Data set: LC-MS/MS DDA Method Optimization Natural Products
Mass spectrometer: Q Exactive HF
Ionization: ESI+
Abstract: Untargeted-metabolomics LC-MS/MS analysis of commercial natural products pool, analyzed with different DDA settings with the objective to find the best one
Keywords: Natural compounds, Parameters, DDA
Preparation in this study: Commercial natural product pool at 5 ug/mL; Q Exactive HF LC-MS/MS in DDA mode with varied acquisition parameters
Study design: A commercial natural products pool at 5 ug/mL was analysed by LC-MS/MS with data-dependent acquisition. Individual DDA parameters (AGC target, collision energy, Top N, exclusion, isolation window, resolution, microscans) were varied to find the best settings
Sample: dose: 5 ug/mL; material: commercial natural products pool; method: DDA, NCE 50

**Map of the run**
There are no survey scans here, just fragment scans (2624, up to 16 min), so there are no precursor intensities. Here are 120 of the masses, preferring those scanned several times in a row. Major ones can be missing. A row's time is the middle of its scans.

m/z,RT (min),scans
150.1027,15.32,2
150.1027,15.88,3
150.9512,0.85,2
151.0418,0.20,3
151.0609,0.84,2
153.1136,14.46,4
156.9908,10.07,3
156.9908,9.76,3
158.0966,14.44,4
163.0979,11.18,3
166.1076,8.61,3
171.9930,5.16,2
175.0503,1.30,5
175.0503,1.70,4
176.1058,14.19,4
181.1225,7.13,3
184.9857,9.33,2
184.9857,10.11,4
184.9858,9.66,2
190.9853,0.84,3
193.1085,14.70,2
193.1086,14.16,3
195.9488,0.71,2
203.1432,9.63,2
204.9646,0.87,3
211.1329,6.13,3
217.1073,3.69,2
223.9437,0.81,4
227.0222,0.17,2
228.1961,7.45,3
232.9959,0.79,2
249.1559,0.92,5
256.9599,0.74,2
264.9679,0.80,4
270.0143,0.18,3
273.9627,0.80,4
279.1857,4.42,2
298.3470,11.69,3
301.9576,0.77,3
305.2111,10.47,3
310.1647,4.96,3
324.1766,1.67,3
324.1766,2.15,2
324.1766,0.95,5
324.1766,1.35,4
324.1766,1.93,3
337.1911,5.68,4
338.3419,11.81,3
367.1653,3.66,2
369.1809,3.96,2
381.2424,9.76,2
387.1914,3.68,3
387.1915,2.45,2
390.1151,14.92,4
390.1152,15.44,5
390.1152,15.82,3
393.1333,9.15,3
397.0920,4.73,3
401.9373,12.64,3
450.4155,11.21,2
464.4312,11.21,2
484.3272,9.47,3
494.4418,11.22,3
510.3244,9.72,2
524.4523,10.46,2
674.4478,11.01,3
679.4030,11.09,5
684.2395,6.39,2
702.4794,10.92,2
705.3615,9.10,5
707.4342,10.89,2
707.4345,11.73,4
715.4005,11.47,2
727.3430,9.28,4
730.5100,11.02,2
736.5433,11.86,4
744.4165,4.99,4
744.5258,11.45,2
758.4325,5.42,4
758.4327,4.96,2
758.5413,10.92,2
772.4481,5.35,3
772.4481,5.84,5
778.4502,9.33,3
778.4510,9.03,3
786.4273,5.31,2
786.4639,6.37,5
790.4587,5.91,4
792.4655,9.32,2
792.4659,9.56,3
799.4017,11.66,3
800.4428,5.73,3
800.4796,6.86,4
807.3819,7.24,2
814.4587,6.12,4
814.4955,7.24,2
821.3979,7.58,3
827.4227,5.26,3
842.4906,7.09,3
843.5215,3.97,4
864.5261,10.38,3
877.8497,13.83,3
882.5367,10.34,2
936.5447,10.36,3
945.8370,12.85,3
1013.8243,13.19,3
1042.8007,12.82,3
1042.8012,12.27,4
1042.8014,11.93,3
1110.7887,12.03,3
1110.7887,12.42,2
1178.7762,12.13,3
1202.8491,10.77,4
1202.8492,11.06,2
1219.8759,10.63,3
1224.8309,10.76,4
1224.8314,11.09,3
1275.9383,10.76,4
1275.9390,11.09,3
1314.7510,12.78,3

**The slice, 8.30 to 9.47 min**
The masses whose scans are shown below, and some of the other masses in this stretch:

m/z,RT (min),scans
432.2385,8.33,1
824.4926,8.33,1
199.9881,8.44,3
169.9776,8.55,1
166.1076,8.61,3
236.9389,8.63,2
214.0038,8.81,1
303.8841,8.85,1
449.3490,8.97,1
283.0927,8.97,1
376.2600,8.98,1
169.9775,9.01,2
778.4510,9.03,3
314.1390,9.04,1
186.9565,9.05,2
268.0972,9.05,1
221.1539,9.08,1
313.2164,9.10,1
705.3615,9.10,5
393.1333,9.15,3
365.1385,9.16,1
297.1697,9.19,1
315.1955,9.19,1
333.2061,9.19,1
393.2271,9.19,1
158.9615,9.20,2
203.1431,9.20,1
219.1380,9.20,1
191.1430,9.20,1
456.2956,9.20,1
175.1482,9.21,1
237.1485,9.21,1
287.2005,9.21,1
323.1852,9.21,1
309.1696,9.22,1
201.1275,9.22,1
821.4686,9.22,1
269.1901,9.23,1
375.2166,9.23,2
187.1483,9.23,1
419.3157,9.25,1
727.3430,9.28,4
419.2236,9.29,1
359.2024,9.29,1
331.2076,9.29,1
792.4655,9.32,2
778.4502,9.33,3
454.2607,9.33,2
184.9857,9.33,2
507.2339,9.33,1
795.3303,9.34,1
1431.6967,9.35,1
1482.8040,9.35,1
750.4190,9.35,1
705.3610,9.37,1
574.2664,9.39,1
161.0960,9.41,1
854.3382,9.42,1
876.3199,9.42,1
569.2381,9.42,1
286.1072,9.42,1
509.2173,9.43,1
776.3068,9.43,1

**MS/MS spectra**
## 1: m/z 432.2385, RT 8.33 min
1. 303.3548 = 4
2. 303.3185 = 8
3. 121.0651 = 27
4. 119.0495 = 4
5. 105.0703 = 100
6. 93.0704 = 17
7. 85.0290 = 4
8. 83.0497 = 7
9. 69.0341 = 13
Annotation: Tentative composition C24H34NO6+. Confidence 0.85.
Peaks:
- 69.0341 C4H5O+
- 83.0497 C5H7O+
- 93.0704 C7H9+
- 105.0703 C8H9+
- 121.0651 C8H9O+

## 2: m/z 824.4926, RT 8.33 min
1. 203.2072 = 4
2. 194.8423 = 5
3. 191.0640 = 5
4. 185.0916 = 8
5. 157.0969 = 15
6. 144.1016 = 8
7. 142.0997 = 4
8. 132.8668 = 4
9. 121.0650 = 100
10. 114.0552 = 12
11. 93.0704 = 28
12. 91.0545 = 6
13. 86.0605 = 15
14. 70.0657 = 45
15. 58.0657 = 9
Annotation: Fragments with one fitting formula: 121.0650 C8H9O+, 114.0552 C5H8NO2+, 93.0704 C7H9+, 91.0545 C7H7+, 86.0605 C4H8NO+, 70.0657 C4H8N+, 58.0657 C3H8N+. Often a marker: 70.0657 (proline immonium); isomers are possible.

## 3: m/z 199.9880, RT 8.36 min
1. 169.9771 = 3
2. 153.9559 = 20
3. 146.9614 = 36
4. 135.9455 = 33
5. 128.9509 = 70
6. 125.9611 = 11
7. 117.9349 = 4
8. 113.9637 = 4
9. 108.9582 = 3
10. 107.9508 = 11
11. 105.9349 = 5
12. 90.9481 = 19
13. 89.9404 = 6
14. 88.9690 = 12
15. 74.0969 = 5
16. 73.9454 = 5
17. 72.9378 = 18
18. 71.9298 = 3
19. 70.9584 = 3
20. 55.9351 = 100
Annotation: Reads as inorganic or metal-containing ion. Confidence 0.80.

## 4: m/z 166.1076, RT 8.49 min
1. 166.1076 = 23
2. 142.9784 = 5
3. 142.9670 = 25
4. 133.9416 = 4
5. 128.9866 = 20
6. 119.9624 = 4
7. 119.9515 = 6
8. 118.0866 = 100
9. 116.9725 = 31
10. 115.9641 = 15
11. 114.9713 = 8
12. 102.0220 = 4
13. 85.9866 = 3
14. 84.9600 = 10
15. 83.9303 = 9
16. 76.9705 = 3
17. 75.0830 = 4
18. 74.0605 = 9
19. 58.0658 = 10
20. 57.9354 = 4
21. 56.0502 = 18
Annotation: Composition C6H16NO4+; not identified further. Confidence 0.93.
Peaks:
- 56.0502 C3H6N+
- 58.0658 C3H8N+
- 74.0605 C3H8NO+ loss of C3H8O3
- 118.0866 C5H12NO2+ loss of CH4O2
- 166.1076 C6H16NO4+ precursor
Possible structures for C6H15NO4 [M+H]+ (probability):
- 2-hydroxy-N,N-bis(2-hydroxyethyl)ethanamine oxide, [O-][N+](CCO)(CCO)CCO, p=48%
- none of these, p=52%

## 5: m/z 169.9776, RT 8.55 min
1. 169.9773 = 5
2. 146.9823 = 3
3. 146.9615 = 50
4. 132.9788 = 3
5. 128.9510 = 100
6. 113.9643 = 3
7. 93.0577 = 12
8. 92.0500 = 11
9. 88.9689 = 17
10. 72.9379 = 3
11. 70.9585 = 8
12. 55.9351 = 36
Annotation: Reads as inorganic or metal-containing ion. Confidence 0.80.

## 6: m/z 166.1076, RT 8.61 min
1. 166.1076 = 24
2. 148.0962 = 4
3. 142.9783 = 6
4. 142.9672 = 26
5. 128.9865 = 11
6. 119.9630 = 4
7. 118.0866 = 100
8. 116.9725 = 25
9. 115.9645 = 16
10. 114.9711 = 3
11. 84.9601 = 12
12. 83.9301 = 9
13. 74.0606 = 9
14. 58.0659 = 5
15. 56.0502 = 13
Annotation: Composition C6H16NO4+; not identified further. Confidence 0.93.
Peaks:
- 56.0502 C3H6N+
- 58.0659 C3H8N+
- 74.0606 C3H8NO+ loss of C3H8O3
- 118.0866 C5H12NO2+ loss of CH4O2
- 166.1076 C6H16NO4+ precursor
Possible structures for C6H15NO4 [M+H]+ (probability):
- 2-hydroxy-N,N-bis(2-hydroxyethyl)ethanamine oxide, [O-][N+](CCO)(CCO)CCO, p=48%
- none of these, p=52%

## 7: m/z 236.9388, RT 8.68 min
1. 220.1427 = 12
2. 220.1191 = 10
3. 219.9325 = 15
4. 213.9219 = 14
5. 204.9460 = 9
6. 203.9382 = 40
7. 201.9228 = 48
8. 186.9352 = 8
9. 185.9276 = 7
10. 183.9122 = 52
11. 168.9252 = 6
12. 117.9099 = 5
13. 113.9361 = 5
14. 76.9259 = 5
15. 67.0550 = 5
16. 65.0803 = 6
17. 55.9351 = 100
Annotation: Reads as inorganic or metal-containing ion. Confidence 0.80.

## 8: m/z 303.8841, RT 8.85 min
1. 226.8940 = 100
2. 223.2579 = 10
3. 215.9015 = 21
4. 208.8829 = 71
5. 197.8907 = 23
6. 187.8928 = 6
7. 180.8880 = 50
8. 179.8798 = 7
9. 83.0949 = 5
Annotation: Reads as inorganic or metal-containing ion. Confidence 0.80.

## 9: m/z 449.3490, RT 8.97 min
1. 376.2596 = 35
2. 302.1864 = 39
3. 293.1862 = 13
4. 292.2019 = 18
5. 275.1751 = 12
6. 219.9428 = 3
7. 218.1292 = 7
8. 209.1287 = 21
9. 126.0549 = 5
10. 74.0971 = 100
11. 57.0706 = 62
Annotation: Fragments with one fitting formula: 126.0549 C6H8NO2+, 74.0971 C4H12N+.

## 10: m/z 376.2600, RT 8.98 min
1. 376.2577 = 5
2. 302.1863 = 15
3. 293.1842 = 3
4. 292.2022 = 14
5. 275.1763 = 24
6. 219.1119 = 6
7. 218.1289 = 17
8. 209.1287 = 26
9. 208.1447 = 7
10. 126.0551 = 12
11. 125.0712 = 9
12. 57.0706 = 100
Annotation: Likely CC(C)(C)C(=O)Nc1cc(NC(=O)C(C)(C)C)cc(NC(=O)C(C)(C)C)c1 (C21H33N3O3, [M+H]+). Confidence 0.74. Class: Benzene and substituted derivatives.
Peaks:
- 57.0706 C4H9+ (*C(C)(C)C)
- 125.0712 C6H9N2O+
- 126.0551 C6H8NO2+
- 208.1447 C11H18N3O+
- 209.1287 C11H17N2O2+
- 218.1289 C12H16N3O+
- 275.1763 C16H23N2O2+ (*c1cc(NC(=O)C(C)(C)C)cc(NC(=O)C(C)(C)C)c1)
- 292.2022 C16H26N3O2+ (*Nc1cc(NC(=O)C(C)(C)C)cc(NC(=O)C(C)(C)C)c1)
- 302.1863 C17H24N3O2+ loss of C4H10O
- 376.2577 C21H34N3O3+ precursor
Possible structures for C21H33N3O3 [M+H]+ (probability):
- CC(C)(C)C(=O)Nc1cc(NC(=O)C(C)(C)C)cc(NC(=O)C(C)(C)C)c1, p=74%
- none of these, p=26%

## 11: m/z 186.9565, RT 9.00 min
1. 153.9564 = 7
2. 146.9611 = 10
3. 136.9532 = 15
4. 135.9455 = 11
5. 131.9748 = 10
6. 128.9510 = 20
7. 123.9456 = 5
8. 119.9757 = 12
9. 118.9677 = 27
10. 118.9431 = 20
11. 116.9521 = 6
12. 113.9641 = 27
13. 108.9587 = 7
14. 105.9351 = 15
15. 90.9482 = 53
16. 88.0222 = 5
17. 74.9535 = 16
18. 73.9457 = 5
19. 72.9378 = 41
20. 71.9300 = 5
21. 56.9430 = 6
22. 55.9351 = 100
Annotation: Reads as inorganic or metal-containing ion. Confidence 0.80.

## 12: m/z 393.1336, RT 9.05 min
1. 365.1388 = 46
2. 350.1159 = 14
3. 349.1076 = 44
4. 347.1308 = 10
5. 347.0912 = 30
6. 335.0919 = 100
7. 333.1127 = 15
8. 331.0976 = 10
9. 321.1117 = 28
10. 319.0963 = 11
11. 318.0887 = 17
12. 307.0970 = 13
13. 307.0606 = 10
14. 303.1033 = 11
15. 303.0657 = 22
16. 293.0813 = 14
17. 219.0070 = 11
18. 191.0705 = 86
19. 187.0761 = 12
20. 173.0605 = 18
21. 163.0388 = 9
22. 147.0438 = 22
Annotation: Composition C23H21O6+; not identified further. Confidence 1.00. Class: Isoflavonoids.
Peaks:
- 147.0438 C9H7O2+
- 163.0388 C9H7O3+
- 173.0605 C11H9O2+
- 187.0761 C12H11O2+
- 191.0705 C11H11O3+
- 293.0813 C18H13O4+
- 303.0657 C19H11O4+ loss of C4H10O2
- 307.0606 C18H11O5+ loss of C5H10O
- 307.0970 C19H15O4+ loss of C4H6O2
- 318.0887 C20H14O4+•
- 319.0963 C20H15O4+ loss of C3H6O2
- 331.0976 C21H15O4+ loss of C2H6O2
- 333.1127 C21H17O4+ loss of C2H4O2
- 335.0919 C20H15O5+ loss of C3H6O
- 347.0912 C21H15O5+ loss of C2H6O
- 349.1076 C21H17O5+ loss of C2H4O
- 350.1159 C21H18O5+•
- 365.1388 C22H21O5+ loss of CO

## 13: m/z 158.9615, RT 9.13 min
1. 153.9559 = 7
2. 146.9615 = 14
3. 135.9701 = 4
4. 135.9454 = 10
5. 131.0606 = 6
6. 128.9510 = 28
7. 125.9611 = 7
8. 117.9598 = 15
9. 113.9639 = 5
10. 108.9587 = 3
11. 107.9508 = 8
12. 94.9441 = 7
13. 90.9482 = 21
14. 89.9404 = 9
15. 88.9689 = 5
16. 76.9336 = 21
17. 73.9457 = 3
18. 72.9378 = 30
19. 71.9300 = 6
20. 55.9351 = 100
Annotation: Reads as salt cluster ion. Confidence 0.80.

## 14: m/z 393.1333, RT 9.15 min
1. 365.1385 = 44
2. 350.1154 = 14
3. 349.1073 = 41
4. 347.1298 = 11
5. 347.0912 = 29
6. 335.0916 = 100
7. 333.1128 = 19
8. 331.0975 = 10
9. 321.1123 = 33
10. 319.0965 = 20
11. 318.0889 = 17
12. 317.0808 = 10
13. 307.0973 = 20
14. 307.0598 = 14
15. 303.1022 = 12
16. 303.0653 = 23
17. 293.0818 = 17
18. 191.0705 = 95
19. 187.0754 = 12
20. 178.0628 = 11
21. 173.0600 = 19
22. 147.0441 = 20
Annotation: Composition C23H21O6+; not identified further. Confidence 1.00. Class: Isoflavonoids.
Peaks:
- 147.0441 C9H7O2+
- 173.0600 C11H9O2+
- 178.0628 C10H10O3+•
- 187.0754 C12H11O2+
- 191.0705 C11H11O3+
- 293.0818 C18H13O4+
- 303.0653 C19H11O4+ loss of C4H10O2
- 303.1022 C20H15O3+ loss of C3H6O3
- 307.0598 C18H11O5+ loss of C5H10O
- 307.0973 C19H15O4+ loss of C4H6O2
- 317.0808 C20H13O4+ loss of C3H8O2
- 318.0889 C20H14O4+•
- 319.0965 C20H15O4+ loss of C3H6O2
- 321.1123 C20H17O4+ loss of C3H4O2
- 331.0975 C21H15O4+ loss of C2H6O2
- 333.1128 C21H17O4+ loss of C2H4O2
- 335.0916 C20H15O5+ loss of C3H6O
- 347.0912 C21H15O5+ loss of C2H6O
- 349.1073 C21H17O5+ loss of C2H4O
- 350.1154 C21H18O5+•
- 365.1385 C22H21O5+ loss of CO

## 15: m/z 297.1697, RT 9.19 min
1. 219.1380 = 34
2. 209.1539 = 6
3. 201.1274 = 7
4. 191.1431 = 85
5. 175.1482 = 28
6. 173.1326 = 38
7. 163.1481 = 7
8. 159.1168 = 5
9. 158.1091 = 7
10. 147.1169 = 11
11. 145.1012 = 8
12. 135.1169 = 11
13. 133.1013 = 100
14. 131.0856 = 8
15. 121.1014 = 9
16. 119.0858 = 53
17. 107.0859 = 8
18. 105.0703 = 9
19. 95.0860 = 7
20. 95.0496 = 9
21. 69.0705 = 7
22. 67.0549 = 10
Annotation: C16H25O5+; most likely C16H24O5 as [M+H]+. No structure assigned. Confidence 0.82.
Peaks:
- 67.0549 C5H7+
- 69.0705 C5H9+
- 95.0496 C6H7O+
- 95.0860 C7H11+
- 105.0703 C8H9+
- 107.0859 C8H11+
- 119.0858 C9H11+
- 121.1014 C9H13+
- 131.0856 C10H11+
- 133.1013 C10H13+
- 135.1169 C10H15+
- 145.1012 C11H13+
- 147.1169 C11H15+
- 159.1168 C12H15+
- 163.1481 C12H19+
- 173.1326 C13H17+
- 175.1482 C13H19+
- 191.1431 C13H19O+
- 201.1274 C14H17O+
- 209.1539 C13H21O2+ loss of C3H4O3
- 219.1380 C14H19O2+ loss of C2H6O3
Possible structures for C16H24O5 [M+H]+ (probability):
- Phomaone B, CC(=O)OC1C(O)C2COC(=O)C2(C)C2CCC(C)CC12, p=11%
- none of these, p=89%

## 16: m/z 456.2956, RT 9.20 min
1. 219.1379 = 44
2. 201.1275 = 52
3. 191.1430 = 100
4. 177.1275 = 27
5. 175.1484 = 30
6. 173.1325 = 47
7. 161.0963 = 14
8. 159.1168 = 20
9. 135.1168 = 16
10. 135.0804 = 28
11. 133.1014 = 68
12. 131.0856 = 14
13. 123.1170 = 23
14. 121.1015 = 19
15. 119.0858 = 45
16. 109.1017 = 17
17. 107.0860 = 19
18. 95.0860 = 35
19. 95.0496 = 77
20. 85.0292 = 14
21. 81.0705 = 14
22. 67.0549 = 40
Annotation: [M+NH4]+ of C24H38O7; a weak lead is C=CC1(C)CC(=O)C2(O)C(C)(O1)C(OC(=O)CCC)C(O)C1C(C)(C)CCC(O)C12C or something close to it. Confidence 0.51. Class: Prenol lipids.
Peaks:
- 67.0549 C5H7+
- 81.0705 C6H9+
- 85.0292 C4H5O2+
- 95.0496 C6H7O+
- 95.0860 C7H11+
- 107.0860 C8H11+
- 109.1017 C8H13+
- 119.0858 C9H11+
- 121.1015 C9H13+
- 123.1170 C9H15+
- 131.0856 C10H11+
- 133.1014 C10H13+
- 135.0804 C9H11O+
- 135.1168 C10H15+
- 159.1168 C12H15+
- 161.0963 C11H13O+
- 173.1325 C13H17+
- 175.1484 C13H19+
- 177.1275 C12H17O+
- 191.1430 C13H19O+
- 201.1275 C14H17O+
- 219.1379 C14H19O2+

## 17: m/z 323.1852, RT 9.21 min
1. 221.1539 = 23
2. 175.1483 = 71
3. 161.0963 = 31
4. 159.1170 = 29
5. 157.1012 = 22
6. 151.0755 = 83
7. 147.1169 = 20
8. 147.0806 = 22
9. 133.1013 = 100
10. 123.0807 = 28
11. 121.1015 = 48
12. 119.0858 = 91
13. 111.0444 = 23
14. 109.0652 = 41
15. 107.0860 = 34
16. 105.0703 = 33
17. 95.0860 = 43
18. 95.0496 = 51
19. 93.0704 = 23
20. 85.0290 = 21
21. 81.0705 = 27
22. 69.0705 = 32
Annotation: C18H27O5+; most likely C18H26O5 as [M+H]+. No structure assigned. Confidence 0.85.
Peaks:
- 69.0705 C5H9+
- 81.0705 C6H9+
- 85.0290 C4H5O2+
- 93.0704 C7H9+
- 95.0496 C6H7O+
- 95.0860 C7H11+
- 105.0703 C8H9+
- 107.0860 C8H11+
- 109.0652 C7H9O+
- 111.0444 C6H7O2+
- 119.0858 C9H11+
- 121.1015 C9H13+
- 123.0807 C8H11O+
- 133.1013 C10H13+
- 147.0806 C10H11O+
- 147.1169 C11H15+
- 151.0755 C9H11O2+
- 157.1012 C12H13+
- 159.1170 C12H15+
- 161.0963 C11H13O+
- 175.1483 C13H19+
- 221.1539 C14H21O2+
Possible structures for C18H26O5 [M+H]+ (probability):
- CC(=O)OC1C=C(C)C2(COC(=O)O2)C2(C)CCCC(C)(C)C12, p=9%
- CC(=O)OC1C(=O)C2C(C)(C)CCCC2(C)C2CC(=O)OC12C (in silico), p=8%
- none of these, p=83%

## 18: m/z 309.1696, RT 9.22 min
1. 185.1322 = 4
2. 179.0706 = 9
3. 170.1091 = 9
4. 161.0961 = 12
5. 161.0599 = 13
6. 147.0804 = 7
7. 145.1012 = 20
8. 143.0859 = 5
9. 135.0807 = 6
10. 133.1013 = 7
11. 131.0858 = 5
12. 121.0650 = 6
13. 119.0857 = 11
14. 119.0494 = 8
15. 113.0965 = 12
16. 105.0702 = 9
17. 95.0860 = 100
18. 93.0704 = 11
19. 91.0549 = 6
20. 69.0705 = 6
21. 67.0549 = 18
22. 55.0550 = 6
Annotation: C17H25O5+; most likely C17H24O5 as [M+H]+. No structure assigned. Confidence 0.76.
Peaks:
- 55.0550 C4H7+
- 67.0549 C5H7+
- 69.0705 C5H9+
- 91.0549 C7H7+
- 93.0704 C7H9+
- 95.0860 C7H11+
- 105.0702 C8H9+
- 113.0965 C7H13O+
- 119.0494 C8H7O+
- 119.0857 C9H11+
- 121.0650 C8H9O+
- 131.0858 C10H11+
- 133.1013 C10H13+
- 135.0807 C9H11O+
- 143.0859 C11H11+
- 145.1012 C11H13+
- 147.0804 C10H11O+
- 161.0599 C10H9O2+
- 161.0961 C11H13O+
- 179.0706 C10H11O3+
- 185.1322 C14H17+

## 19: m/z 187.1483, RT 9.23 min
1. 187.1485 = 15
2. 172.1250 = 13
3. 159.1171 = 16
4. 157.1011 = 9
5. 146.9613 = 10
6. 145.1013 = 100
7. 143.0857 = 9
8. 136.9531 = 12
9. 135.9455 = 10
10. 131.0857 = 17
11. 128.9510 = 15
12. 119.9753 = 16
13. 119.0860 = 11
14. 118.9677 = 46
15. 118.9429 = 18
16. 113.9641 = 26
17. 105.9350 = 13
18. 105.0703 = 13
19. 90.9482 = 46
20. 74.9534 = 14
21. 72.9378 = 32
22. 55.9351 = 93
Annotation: Tentative composition C14H19+. This scan alone may not settle the call. Some main peaks are unassigned, so the spectrum may be mixed.

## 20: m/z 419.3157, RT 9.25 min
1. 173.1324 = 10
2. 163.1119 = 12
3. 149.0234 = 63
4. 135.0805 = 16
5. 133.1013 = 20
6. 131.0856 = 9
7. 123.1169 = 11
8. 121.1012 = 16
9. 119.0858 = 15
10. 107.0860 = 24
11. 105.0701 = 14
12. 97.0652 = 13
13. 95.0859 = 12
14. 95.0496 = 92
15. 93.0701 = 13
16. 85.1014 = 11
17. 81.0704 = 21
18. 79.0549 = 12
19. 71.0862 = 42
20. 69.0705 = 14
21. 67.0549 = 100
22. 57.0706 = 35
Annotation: Tentative composition C26H43O4+. Confidence 0.82.
Peaks:
- 57.0706 C4H9+
- 67.0549 C5H7+
- 69.0705 C5H9+
- 71.0862 C5H11+
- 79.0549 C6H7+
- 81.0704 C6H9+
- 85.1014 C6H13+
- 93.0701 C7H9+
- 95.0496 C6H7O+
- 95.0859 C7H11+
- 97.0652 C6H9O+
- 105.0701 C8H9+
- 107.0860 C8H11+
- 119.0858 C9H11+
- 121.1012 C9H13+
- 123.1169 C9H15+
- 131.0856 C10H11+
- 133.1013 C10H13+
- 135.0805 C9H11O+
- 149.0234 C8H5O3+
- 163.1119 C11H15O+
- 173.1324 C13H17+

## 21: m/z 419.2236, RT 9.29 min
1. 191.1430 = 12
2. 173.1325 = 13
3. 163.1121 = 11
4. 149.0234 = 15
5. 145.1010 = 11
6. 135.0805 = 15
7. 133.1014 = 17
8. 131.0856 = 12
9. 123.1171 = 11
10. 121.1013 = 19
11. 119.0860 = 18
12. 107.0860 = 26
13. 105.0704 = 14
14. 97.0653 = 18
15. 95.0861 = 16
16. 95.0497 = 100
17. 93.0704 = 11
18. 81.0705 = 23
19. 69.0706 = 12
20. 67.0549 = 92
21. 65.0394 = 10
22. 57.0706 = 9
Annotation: Fragments with one fitting formula: 173.1325 C13H17+, 163.1121 C11H15O+, 145.1010 C11H13+, 135.0805 C9H11O+, 133.1014 C10H13+, 131.0856 C10H11+, 123.1171 C9H15+, 121.1013 C9H13+, 119.0860 C9H11+, 107.0860 C8H11+, 105.0704 C8H9+, 97.0653 C6H9O+, 95.0861 C7H11+, 95.0497 C6H7O+, 93.0704 C7H9+, 81.0705 C6H9+.

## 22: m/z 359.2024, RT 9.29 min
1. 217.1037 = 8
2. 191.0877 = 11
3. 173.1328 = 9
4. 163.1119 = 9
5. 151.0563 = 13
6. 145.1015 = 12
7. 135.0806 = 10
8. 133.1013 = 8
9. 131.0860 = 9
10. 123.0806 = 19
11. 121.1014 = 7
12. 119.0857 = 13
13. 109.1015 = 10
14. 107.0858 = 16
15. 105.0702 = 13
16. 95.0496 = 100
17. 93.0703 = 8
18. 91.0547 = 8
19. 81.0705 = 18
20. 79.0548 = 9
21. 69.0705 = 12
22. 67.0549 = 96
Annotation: Fragments with one fitting formula: 173.1328 C13H17+, 163.1119 C11H15O+, 145.1015 C11H13+, 135.0806 C9H11O+, 133.1013 C10H13+, 131.0860 C10H11+, 123.0806 C8H11O+, 121.1014 C9H13+, 119.0857 C9H11+, 109.1015 C8H13+, 107.0858 C8H11+, 105.0702 C8H9+, 95.0496 C6H7O+, 93.0703 C7H9+, 91.0547 C7H7+, 81.0705 C6H9+, 79.0548 C6H7+.

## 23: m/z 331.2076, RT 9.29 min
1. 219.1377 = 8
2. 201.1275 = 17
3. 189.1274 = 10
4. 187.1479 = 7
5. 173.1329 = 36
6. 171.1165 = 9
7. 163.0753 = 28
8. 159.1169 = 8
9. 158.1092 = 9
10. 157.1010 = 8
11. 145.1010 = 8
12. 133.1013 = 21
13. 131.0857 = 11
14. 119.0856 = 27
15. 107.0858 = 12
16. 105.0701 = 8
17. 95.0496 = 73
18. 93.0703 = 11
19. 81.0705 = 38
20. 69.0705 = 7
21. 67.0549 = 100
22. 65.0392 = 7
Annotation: Fragments with one fitting formula: 173.1329 C13H17+, 159.1169 C12H15+, 133.1013 C10H13+, 131.0857 C10H11+, 119.0856 C9H11+, 107.0858 C8H11+, 105.0701 C8H9+, 95.0496 C6H7O+, 93.0703 C7H9+, 81.0705 C6H9+, 65.0392 C5H5+.

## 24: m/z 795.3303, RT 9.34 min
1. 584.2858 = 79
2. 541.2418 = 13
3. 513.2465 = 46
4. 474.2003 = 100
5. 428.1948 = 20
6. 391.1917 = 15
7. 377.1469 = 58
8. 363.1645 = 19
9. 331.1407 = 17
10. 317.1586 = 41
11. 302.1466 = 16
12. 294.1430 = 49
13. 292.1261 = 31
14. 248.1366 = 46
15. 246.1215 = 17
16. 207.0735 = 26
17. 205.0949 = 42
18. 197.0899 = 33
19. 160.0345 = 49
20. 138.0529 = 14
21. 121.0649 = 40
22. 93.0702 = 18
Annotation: Fragments with one fitting formula: 121.0649 C8H9O+, 93.0702 C7H9+.

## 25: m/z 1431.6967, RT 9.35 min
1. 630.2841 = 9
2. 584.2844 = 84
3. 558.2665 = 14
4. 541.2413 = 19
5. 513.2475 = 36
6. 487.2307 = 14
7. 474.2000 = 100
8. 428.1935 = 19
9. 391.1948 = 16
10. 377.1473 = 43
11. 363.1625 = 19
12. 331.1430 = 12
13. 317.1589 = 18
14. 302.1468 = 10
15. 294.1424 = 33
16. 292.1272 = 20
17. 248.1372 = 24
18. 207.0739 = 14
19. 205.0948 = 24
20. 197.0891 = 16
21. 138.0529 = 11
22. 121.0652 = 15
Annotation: [2M+Na]+ of C37H48N6O8; a weak lead is Antibiotic A-54556B, CC=CC=CC=CC(=O)NC(Cc1ccccc1)C(=O)NC1COC(=O)C2CCCN2C(=O)C(C)NC(=O)C(C)N(C)C(=O)C2CCCN2C1=O or something close to it. Confidence 0.57. Class: Peptidomimetics. Another ion of the same compound would help confirm this.
Peaks:
- 121.0652 C8H9O+
- 302.1468 C11H20N5O5+

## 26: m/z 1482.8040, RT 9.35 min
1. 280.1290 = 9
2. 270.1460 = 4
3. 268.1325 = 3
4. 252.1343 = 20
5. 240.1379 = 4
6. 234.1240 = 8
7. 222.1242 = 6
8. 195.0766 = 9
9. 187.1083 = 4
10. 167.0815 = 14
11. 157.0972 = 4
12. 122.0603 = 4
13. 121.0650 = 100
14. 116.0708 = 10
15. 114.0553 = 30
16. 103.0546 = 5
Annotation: Fragments with one fitting formula: 167.0815 C8H11N2O2+, 121.0650 C8H9O+, 116.0708 C5H10NO2+, 114.0553 C5H8NO2+, 103.0546 C8H7+.

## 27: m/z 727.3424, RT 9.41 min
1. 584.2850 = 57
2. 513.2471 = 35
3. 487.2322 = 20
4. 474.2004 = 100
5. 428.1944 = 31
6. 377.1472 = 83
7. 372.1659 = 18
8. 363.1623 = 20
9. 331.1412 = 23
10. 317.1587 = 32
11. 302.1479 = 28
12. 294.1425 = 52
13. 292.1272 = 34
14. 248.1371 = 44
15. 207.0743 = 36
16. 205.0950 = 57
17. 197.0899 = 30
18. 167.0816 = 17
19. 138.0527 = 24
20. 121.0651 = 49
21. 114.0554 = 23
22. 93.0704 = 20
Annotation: Comes out with scan 25, and together they fit one molecule, C37H48N6O8, as [2M+Na]+ there and [M+Na]+ here. [M+Na]+ of C37H48N6O8; a weak lead is Antibiotic A-54556B, CC=CC=CC=CC(=O)NC(Cc1ccccc1)C(=O)NC1COC(=O)C2CCCN2C(=O)C(C)NC(=O)C(C)N(C)C(=O)C2CCCN2C1=O or something close to it. Confidence 0.63. Class: Peptidomimetics.
Peaks:
- 93.0704 C7H9+
- 114.0554 C5H8NO2+
- 121.0651 C8H9O+
- 138.0527 C5H9NNaO2+
- 167.0816 C8H11N2O2+
- 197.0899 C7H14N2NaO3+
- 205.0950 C9H14N2NaO2+
- 207.0743 C8H12N2NaO3+
- 248.1371 C11H19N3NaO2+
- 292.1272 C12H19N3NaO4+
- 294.1425 C12H21N3NaO4+
- 302.1479 C14H21N3NaO3+
- 331.1412 C16H19N4O4+
- 363.1623 C12H23N6O7+
- 584.2850 C31H39N5NaO5+

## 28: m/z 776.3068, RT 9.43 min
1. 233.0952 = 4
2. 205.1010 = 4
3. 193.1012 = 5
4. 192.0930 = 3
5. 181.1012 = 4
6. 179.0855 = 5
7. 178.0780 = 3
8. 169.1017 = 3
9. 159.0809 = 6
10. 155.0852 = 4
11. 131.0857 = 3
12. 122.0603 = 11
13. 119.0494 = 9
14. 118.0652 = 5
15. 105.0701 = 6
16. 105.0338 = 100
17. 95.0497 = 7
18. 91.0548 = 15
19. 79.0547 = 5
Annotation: Tentative composition C45H46NO11+. Confidence 0.53.
Peaks:
- 79.0547 C6H7+
- 91.0548 C7H7+
- 95.0497 C6H7O+
- 105.0338 C7H5O+
- 105.0701 C8H9+
- 118.0652 C8H8N+
- 119.0494 C8H7O+
- 122.0603 C7H8NO+
- 159.0809 C11H11O+
- 179.0855 C14H11+
- 193.1012 C15H13+
- 205.1010 C16H13+
Possible structures (probability):
- CC(=O)OC1C2=C(C)C(OC(=O)C(O)C(NC(=O)c3ccccc3)c3ccccc3)CC(O)(C(OC(=O)c3ccccc3)c3ccccc3C1OC(C)=O)C2(C)C as [M+H]+, p=9%
- C=C1C2=CC(=O)C3(C)C(O)CC4OCC4(OC(C)=O)C3C(OC(=O)c3ccccc3)C(O)(CC1OC(=O)C(O)C(NC(=O)c1ccccc1)c1ccccc1)C2(C)C as [M+H-H2O]+, p=6%
- none of these, p=85%

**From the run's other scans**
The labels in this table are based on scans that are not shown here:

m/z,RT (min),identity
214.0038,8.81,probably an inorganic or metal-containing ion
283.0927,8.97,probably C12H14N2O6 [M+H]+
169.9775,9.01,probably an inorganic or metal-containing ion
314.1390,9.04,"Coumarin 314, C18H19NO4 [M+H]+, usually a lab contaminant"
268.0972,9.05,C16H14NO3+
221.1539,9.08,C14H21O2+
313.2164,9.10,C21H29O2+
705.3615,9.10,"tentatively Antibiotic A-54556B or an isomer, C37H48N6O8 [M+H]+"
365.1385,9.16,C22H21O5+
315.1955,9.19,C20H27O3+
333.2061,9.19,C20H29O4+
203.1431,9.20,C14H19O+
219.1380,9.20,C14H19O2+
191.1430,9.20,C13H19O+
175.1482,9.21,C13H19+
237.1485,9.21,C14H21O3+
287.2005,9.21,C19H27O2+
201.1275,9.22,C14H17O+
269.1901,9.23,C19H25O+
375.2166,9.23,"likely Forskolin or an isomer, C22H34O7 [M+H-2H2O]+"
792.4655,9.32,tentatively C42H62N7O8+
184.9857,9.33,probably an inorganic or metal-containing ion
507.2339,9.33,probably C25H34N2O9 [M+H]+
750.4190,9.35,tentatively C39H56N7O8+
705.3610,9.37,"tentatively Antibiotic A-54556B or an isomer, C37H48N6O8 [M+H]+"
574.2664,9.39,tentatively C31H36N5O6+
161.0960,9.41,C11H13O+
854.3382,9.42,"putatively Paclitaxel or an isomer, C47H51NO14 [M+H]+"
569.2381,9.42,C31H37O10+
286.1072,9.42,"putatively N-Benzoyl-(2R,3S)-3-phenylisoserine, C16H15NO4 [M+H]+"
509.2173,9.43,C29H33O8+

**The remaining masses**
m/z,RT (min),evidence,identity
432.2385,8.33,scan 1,tentatively C24H34NO6+
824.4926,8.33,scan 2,unknown
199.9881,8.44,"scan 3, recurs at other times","probably an inorganic or metal-containing ion (perhaps background, or a peak's tail)"
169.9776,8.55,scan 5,probably an inorganic or metal-containing ion
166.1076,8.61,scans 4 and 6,C6H16NO4+
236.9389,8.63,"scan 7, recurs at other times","probably an inorganic or metal-containing ion (perhaps background, or a peak's tail)"
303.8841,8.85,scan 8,probably an inorganic or metal-containing ion
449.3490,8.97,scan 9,unknown
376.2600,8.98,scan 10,"likely CC(C)(C)C(=O)Nc1cc(NC(=O)C(C)(C)C)cc(NC(=O)C(C)(C)C)c1, C21H33N3O3 [M+H]+, usually a lab contaminant"
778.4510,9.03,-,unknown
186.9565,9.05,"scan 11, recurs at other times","probably an inorganic or metal-containing ion (perhaps background, or a peak's tail)"
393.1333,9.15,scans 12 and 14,C23H21O6+
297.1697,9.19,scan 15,probably C16H24O5 [M+H]+
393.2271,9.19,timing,probably [M+H-H2O]+ of the molecule that gives 375.2166 (likely Forskolin or an isomer)
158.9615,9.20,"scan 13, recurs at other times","probably a salt cluster ion (perhaps background, or a peak's tail)"
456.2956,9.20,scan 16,"tentatively C=CC1(C)CC(=O)C2(O)C(C)(O1)C(OC(=O)CCC)C(O)C1C(C)(C)CCC(O)C12C or an isomer, C24H38O7 [M+NH4]+"
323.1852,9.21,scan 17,probably C18H26O5 [M+H]+
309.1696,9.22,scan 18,probably C17H24O5 [M+H]+
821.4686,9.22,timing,probably [2M+H]+ of the molecule that gives 375.2166 (likely Forskolin or an isomer)
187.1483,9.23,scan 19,tentatively C14H19+ (the spectrum may be mixed)
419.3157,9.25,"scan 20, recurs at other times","tentatively C26H43O4+ (perhaps background, or a peak's tail)"
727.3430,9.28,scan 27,"tentatively Antibiotic A-54556B or an isomer, C37H48N6O8 [M+Na]+"
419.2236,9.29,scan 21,unknown
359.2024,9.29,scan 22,unknown
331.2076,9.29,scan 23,unknown
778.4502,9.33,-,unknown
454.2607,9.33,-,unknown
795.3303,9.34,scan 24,unknown
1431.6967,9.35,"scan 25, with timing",probably [2M+Na]+ of the molecule that gives 727.3430 (tentatively Antibiotic A-54556B or an isomer)
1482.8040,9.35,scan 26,unknown
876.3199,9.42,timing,probably [M+Na]+ of the molecule that gives 854.3382 (putatively Paclitaxel or an isomer)
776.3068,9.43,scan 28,tentatively C45H46NO11+

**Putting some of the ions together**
- At 9.23 min, 3 masses probably come from one molecule, likely Forskolin or an isomer (C22H34O7): 375.2166 [M+H-2H2O]+, 393.2271 [M+H-H2O]+ and 821.4686 [2M+H]+.
- At 9.28 min, 2 masses probably come from one molecule, tentatively Antibiotic A-54556B or an isomer (C37H48N6O8): 727.3430 [M+Na]+ and 1431.6967 [2M+Na]+.
- At 9.42 min, 2 masses probably come from one molecule, putatively Paclitaxel or an isomer (C47H51NO14): 854.3382 [M+H]+ and 876.3199 [M+Na]+.